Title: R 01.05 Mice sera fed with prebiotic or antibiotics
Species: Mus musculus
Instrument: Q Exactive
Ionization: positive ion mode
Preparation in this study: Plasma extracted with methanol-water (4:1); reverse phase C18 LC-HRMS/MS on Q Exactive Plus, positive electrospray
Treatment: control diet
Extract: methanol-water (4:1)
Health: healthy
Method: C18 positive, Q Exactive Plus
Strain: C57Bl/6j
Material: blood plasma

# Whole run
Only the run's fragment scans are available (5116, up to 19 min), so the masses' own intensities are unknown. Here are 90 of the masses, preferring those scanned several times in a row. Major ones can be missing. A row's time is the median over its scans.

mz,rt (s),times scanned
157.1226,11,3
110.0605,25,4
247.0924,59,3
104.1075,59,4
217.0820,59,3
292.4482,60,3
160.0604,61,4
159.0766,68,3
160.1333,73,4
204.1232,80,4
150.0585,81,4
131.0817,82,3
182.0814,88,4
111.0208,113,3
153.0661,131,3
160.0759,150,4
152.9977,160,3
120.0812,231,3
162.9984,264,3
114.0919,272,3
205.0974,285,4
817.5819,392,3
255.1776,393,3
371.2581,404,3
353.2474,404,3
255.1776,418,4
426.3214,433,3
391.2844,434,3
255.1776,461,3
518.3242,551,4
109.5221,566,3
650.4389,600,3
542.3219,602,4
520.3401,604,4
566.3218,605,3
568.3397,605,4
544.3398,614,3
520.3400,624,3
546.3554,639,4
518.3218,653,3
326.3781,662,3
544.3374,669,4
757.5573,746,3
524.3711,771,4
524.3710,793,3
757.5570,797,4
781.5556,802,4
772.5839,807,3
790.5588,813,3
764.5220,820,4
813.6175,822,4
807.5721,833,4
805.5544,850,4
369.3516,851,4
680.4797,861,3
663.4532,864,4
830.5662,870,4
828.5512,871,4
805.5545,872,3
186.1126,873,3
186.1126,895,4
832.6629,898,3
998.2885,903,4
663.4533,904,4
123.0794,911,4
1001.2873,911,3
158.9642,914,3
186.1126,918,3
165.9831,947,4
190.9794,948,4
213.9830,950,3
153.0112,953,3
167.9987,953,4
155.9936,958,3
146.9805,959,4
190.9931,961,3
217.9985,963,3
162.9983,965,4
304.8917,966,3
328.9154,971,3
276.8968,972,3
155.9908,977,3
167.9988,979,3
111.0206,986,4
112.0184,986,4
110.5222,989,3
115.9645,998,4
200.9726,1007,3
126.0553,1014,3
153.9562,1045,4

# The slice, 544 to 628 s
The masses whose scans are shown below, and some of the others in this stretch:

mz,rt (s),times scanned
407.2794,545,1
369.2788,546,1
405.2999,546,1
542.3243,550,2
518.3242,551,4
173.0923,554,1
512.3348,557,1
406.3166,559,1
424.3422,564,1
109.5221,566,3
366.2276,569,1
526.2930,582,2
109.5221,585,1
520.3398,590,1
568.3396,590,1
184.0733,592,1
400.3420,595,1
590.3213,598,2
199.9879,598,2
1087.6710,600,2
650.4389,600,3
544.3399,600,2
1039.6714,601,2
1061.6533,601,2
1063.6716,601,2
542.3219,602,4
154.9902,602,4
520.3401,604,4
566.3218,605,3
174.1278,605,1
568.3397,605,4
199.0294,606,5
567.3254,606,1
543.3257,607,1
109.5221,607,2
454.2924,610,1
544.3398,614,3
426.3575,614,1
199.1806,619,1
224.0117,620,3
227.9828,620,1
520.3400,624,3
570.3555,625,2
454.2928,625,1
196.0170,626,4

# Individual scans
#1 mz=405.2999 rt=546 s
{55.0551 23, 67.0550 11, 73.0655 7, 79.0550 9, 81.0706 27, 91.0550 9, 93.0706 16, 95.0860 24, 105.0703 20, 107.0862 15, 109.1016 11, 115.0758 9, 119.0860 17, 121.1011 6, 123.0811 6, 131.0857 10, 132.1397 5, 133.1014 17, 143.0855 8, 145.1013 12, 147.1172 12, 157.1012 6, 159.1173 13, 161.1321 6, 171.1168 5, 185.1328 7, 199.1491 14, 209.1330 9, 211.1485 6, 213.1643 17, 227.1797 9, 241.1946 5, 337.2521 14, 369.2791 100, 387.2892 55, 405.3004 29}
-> The ion is C25H41O4+. Confidence 1.00. Class: Steroids and steroid derivatives.
Peak assignments:
405.3004 C25H41O4+ (precursor)
369.2791 C25H37O2+ (2 H2O lost)
227.1797 C17H23+
213.1643 C16H21+
211.1485 C16H19+
209.1330 C16H17+
199.1491 C15H19+
185.1328 C14H17+
171.1168 C13H15+
159.1173 C12H15+
157.1012 C12H13+
147.1172 C11H15+
145.1013 C11H13+
143.0855 C11H11+
133.1014 C10H13+
131.0857 C10H11+
123.0811 C8H11O+
121.1011 C9H13+
119.0860 C9H11+
115.0758 C6H11O2+
109.1016 C8H13+
107.0862 C8H11+
105.0703 C8H9+
95.0860 C7H11+
93.0706 C7H9+
91.0550 C7H7+
81.0706 C6H9+
79.0550 C6H7+
73.0655 C4H9O+
67.0550 C5H7+
55.0551 C4H7+

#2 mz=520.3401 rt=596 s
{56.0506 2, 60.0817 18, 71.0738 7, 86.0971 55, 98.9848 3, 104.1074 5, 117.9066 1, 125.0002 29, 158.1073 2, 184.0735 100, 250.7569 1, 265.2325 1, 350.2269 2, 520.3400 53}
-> lysophosphatidylcholine; LPC 18:2; C26H50NO7P; [M+H]+.
Peak assignments:
520.3400 C26H51NO7P+ (precursor)
184.0735 C5H15NO4P+
125.0002 C2H6O4P+
104.1074 C5H14NO+
86.0971 C5H12N+
60.0817 C3H10N+

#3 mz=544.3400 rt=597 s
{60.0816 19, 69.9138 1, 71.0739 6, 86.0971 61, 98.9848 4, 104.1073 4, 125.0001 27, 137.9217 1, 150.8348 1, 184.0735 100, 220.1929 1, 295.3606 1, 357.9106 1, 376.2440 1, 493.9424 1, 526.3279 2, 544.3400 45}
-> Fragments are those of a lysophosphatidylcholine. Mass fits LPC 20:4, C28H50NO7P, as [M+H]+.
Peak assignments:
544.3400 C28H51NO7P+ (precursor)
184.0735 C5H15NO4P+
125.0001 C2H6O4P+
104.1073 C5H14NO+
86.0971 C5H12N+
60.0816 C3H10N+

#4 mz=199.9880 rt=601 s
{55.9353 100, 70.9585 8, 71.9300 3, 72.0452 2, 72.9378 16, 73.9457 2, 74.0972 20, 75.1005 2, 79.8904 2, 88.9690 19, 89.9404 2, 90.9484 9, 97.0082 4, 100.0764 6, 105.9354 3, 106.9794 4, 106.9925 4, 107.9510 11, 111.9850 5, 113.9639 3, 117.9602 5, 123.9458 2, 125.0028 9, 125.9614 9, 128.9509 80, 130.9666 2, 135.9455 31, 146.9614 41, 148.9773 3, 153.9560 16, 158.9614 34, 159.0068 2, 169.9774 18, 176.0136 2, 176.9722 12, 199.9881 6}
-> Reads as inorganic or metal-containing ion. Confidence 0.80.

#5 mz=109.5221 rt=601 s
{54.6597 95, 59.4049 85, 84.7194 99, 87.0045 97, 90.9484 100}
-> Reads as inorganic or metal-containing ion. A better scan would help confirm this. Confidence 0.78.

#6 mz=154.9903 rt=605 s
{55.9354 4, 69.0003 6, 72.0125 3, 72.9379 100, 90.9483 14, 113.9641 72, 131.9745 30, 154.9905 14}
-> Reads as inorganic or metal-containing ion. Confidence 0.80.

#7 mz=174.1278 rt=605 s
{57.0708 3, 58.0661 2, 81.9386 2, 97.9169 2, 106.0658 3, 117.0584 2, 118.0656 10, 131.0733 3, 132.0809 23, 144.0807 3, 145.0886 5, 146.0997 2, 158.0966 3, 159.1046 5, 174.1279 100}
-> [M+H]+ of C12H15N, probably 2,2,4-Trimethyl-1,2-dihydroquinoline, CC1=CC(C)(C)Nc2ccccc21. Confidence 0.87. Class: Quinolines and derivatives.
Peak assignments:
174.1279 C12H16N+ (precursor)
159.1046 C11H13N+•
158.0966 C11H12N+ (CH4 lost)
145.0886 C10H11N+•
144.0807 C10H10N+ (C2H6 lost)
132.0809 C9H10N+ (C3H6 lost)
131.0733 C9H9N+•
118.0656 C8H8N+ (C4H8 lost)
106.0658 C7H8N+ (C5H8 lost)
58.0661 C3H8N+
57.0708 C4H9+
Candidates for C12H15N [M+H]+, with the chance of each:
2,2,4-Trimethyl-1,2-dihydroquinoline, CC1=CC(C)(C)Nc2ccccc21, p=0.87
other, p=0.13

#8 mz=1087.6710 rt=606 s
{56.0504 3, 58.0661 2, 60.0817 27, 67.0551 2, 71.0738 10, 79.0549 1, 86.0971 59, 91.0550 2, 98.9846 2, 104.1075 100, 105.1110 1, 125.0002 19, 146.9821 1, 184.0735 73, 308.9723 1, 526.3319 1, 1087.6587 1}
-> Elutes with scan 3, and the two masses fit one molecule, C28H50NO7P, as [M+H]+ there and [2M+H]+ here. Probably LPC 20:4, C28H50NO7P, as [2M+H]+. Another ion of the same compound would help confirm this. Confidence 0.70.
Peak assignments:
184.0735 C5H15NO4P+
125.0002 C2H6O4P+
104.1075 C5H14NO+
86.0971 C5H12N+
60.0817 C3H10N+

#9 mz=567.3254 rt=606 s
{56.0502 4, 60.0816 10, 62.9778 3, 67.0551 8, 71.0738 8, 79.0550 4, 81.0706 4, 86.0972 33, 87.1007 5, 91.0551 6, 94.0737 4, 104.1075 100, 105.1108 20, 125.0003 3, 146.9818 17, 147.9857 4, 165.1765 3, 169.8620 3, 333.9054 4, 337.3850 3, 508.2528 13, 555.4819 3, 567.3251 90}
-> Tentatively the lipid LPC 20:4 (C28H50NO7P, [M+Na]+). The selected precursor is its M+1 isotope peak. Confidence 0.61.

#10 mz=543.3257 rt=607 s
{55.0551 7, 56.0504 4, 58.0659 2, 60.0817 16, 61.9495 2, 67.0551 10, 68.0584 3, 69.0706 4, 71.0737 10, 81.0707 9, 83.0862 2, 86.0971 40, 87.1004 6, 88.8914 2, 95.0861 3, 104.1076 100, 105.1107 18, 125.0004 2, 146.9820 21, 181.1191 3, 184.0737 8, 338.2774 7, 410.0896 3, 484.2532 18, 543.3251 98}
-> Probably LPC 18:2, C26H50NO7P, as [M+Na]+. The selected precursor is its M+1 isotope peak. Confidence 0.76.

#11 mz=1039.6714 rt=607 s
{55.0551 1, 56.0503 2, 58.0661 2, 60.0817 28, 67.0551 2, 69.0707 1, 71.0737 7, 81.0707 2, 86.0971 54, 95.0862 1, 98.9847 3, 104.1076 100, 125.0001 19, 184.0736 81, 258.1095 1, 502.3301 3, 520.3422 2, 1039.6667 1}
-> Elutes with scan 2, and the two masses fit one molecule, C26H50NO7P, as [M+H]+ there and [2M+H]+ here. The ion is then C52H101N2O14P2+.
Peak assignments:
1039.6667 C52H101N2O14P2+ (precursor)
184.0736 C5H15NO4P+
125.0001 C2H6O4P+
104.1076 C5H14NO+
86.0971 C5H12N+
60.0817 C3H10N+

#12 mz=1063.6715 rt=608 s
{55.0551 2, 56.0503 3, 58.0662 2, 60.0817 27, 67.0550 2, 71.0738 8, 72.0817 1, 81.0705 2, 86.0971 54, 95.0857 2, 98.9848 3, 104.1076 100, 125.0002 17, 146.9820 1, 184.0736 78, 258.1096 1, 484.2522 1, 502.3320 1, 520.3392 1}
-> Low-mass fragments fit 104.1076 C5H14NO+, 86.0971 C5H12N+, 60.0817 C3H10N+. Formula: undetermined. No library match.

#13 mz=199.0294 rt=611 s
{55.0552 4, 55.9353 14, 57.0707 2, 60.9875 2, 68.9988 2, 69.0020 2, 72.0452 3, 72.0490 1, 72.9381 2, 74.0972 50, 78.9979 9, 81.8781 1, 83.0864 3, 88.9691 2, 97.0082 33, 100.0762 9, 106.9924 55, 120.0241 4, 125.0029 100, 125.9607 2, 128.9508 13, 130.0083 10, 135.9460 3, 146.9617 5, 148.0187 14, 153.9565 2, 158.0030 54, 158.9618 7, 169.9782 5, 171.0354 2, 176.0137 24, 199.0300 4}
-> Formula: undetermined. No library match.

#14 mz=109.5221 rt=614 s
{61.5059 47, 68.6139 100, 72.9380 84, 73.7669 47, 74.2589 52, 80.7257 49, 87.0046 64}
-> Reads as inorganic or metal-containing ion. A better scan would help confirm this. Confidence 0.78.

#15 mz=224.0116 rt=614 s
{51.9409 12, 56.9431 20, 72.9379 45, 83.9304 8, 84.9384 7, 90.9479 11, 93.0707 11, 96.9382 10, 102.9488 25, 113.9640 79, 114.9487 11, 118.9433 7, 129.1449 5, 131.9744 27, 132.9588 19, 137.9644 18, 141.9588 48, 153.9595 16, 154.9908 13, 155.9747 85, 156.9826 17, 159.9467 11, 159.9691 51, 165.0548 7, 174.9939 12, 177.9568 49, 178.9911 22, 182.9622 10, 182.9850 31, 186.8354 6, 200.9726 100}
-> Reads as inorganic or metal-containing ion. Confidence 0.80.

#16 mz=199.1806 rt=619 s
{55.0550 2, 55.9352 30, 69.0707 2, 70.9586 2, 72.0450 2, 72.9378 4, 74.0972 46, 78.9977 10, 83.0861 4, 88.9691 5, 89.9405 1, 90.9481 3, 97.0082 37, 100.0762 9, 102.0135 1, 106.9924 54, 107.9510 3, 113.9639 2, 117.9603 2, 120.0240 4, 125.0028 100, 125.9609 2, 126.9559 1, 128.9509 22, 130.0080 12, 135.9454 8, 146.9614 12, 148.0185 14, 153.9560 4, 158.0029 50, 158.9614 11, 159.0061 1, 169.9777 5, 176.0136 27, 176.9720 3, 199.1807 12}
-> Ion formula probably C11H23N2O+. A better scan would help confirm this. Much of the strong signal is not assigned to this ion.

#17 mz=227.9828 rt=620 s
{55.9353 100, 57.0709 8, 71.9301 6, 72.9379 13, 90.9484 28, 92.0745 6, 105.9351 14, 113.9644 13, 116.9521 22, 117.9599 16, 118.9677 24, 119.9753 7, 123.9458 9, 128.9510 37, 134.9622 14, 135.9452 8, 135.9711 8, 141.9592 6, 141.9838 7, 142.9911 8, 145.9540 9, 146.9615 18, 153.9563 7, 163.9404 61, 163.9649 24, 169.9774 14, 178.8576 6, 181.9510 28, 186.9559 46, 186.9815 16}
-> Reads as inorganic or metal-containing ion. Confidence 0.80.

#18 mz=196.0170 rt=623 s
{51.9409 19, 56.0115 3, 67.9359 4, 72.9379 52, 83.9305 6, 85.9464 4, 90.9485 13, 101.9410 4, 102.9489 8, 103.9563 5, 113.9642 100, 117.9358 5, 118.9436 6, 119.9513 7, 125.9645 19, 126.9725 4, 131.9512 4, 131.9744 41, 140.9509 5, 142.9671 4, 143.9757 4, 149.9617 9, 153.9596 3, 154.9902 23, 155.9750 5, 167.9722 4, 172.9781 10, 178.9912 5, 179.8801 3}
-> Reads as inorganic or metal-containing ion. Confidence 0.80.

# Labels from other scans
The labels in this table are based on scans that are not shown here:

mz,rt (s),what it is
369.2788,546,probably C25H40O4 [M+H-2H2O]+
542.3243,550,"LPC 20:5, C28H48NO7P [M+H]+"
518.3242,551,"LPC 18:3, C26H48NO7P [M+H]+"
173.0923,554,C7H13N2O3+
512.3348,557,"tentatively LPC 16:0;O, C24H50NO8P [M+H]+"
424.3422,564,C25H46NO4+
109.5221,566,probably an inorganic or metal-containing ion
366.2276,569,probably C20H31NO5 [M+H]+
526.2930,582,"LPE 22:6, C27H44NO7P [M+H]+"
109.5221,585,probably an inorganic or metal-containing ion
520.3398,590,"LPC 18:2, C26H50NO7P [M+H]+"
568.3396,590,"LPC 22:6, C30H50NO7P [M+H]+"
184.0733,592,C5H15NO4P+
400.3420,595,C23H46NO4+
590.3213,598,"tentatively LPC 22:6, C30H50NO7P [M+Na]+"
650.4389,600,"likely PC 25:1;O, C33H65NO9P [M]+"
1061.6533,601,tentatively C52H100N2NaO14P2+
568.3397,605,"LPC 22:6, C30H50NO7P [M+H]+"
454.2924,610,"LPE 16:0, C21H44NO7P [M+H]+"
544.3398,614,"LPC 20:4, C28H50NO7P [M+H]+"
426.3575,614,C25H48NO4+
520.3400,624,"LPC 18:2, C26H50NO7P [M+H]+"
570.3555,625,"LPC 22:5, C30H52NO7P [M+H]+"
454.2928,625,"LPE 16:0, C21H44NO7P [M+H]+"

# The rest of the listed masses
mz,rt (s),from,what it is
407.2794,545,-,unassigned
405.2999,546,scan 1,C25H41O4+
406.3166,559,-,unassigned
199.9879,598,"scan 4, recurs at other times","probably an inorganic or metal-containing ion (perhaps background, or a peak's tail)"
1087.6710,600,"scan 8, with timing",probably [2M+H]+ of the molecule that gives 544.3399 (LPC 20:4)
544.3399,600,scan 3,"LPC 20:4, C28H50NO7P [M+H]+"
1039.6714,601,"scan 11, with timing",probably [2M+H]+ of the molecule that gives 520.3401 (LPC 18:2)
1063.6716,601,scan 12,unassigned
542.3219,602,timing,probably [M+Na]+ of the molecule that gives 520.3401 (LPC 18:2)
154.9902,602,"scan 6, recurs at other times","probably an inorganic or metal-containing ion (perhaps background, or a peak's tail)"
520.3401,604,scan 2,"LPC 18:2, C26H50NO7P [M+H]+"
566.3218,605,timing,probably [M+Na]+ of the molecule that gives 544.3399 (LPC 20:4)
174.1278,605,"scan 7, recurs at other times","likely 2,2,4-Trimethyl-1,2-dihydroquinoline, C12H15N [M+H]+, usually a lab contaminant (perhaps background, or a peak's tail)"
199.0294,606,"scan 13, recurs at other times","unassigned (perhaps background, or a peak's tail)"
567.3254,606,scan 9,perhaps an isotope peak of C28H50NNaO7P+
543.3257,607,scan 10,perhaps an isotope peak of C26H50NNaO7P+
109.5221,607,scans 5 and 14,probably an inorganic or metal-containing ion
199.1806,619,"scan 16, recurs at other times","tentatively C11H23N2O+ (the spectrum may be mixed) (perhaps background, or a peak's tail)"
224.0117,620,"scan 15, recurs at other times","probably an inorganic or metal-containing ion (perhaps background, or a peak's tail)"
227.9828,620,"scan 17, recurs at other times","probably an inorganic or metal-containing ion (perhaps background, or a peak's tail)"
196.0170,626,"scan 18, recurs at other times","probably an inorganic or metal-containing ion (perhaps background, or a peak's tail)"

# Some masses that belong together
- At 600 s, 3 masses probably come from one molecule, LPC 20:4 (C28H50NO7P): 544.3399 [M+H]+, 566.3218 [M+Na]+ and 1087.6710 [2M+H]+.
- At 604 s, 3 masses probably come from one molecule, LPC 18:2 (C26H50NO7P): 520.3401 [M+H]+, 542.3219 [M+Na]+ and 1039.6714 [2M+H]+.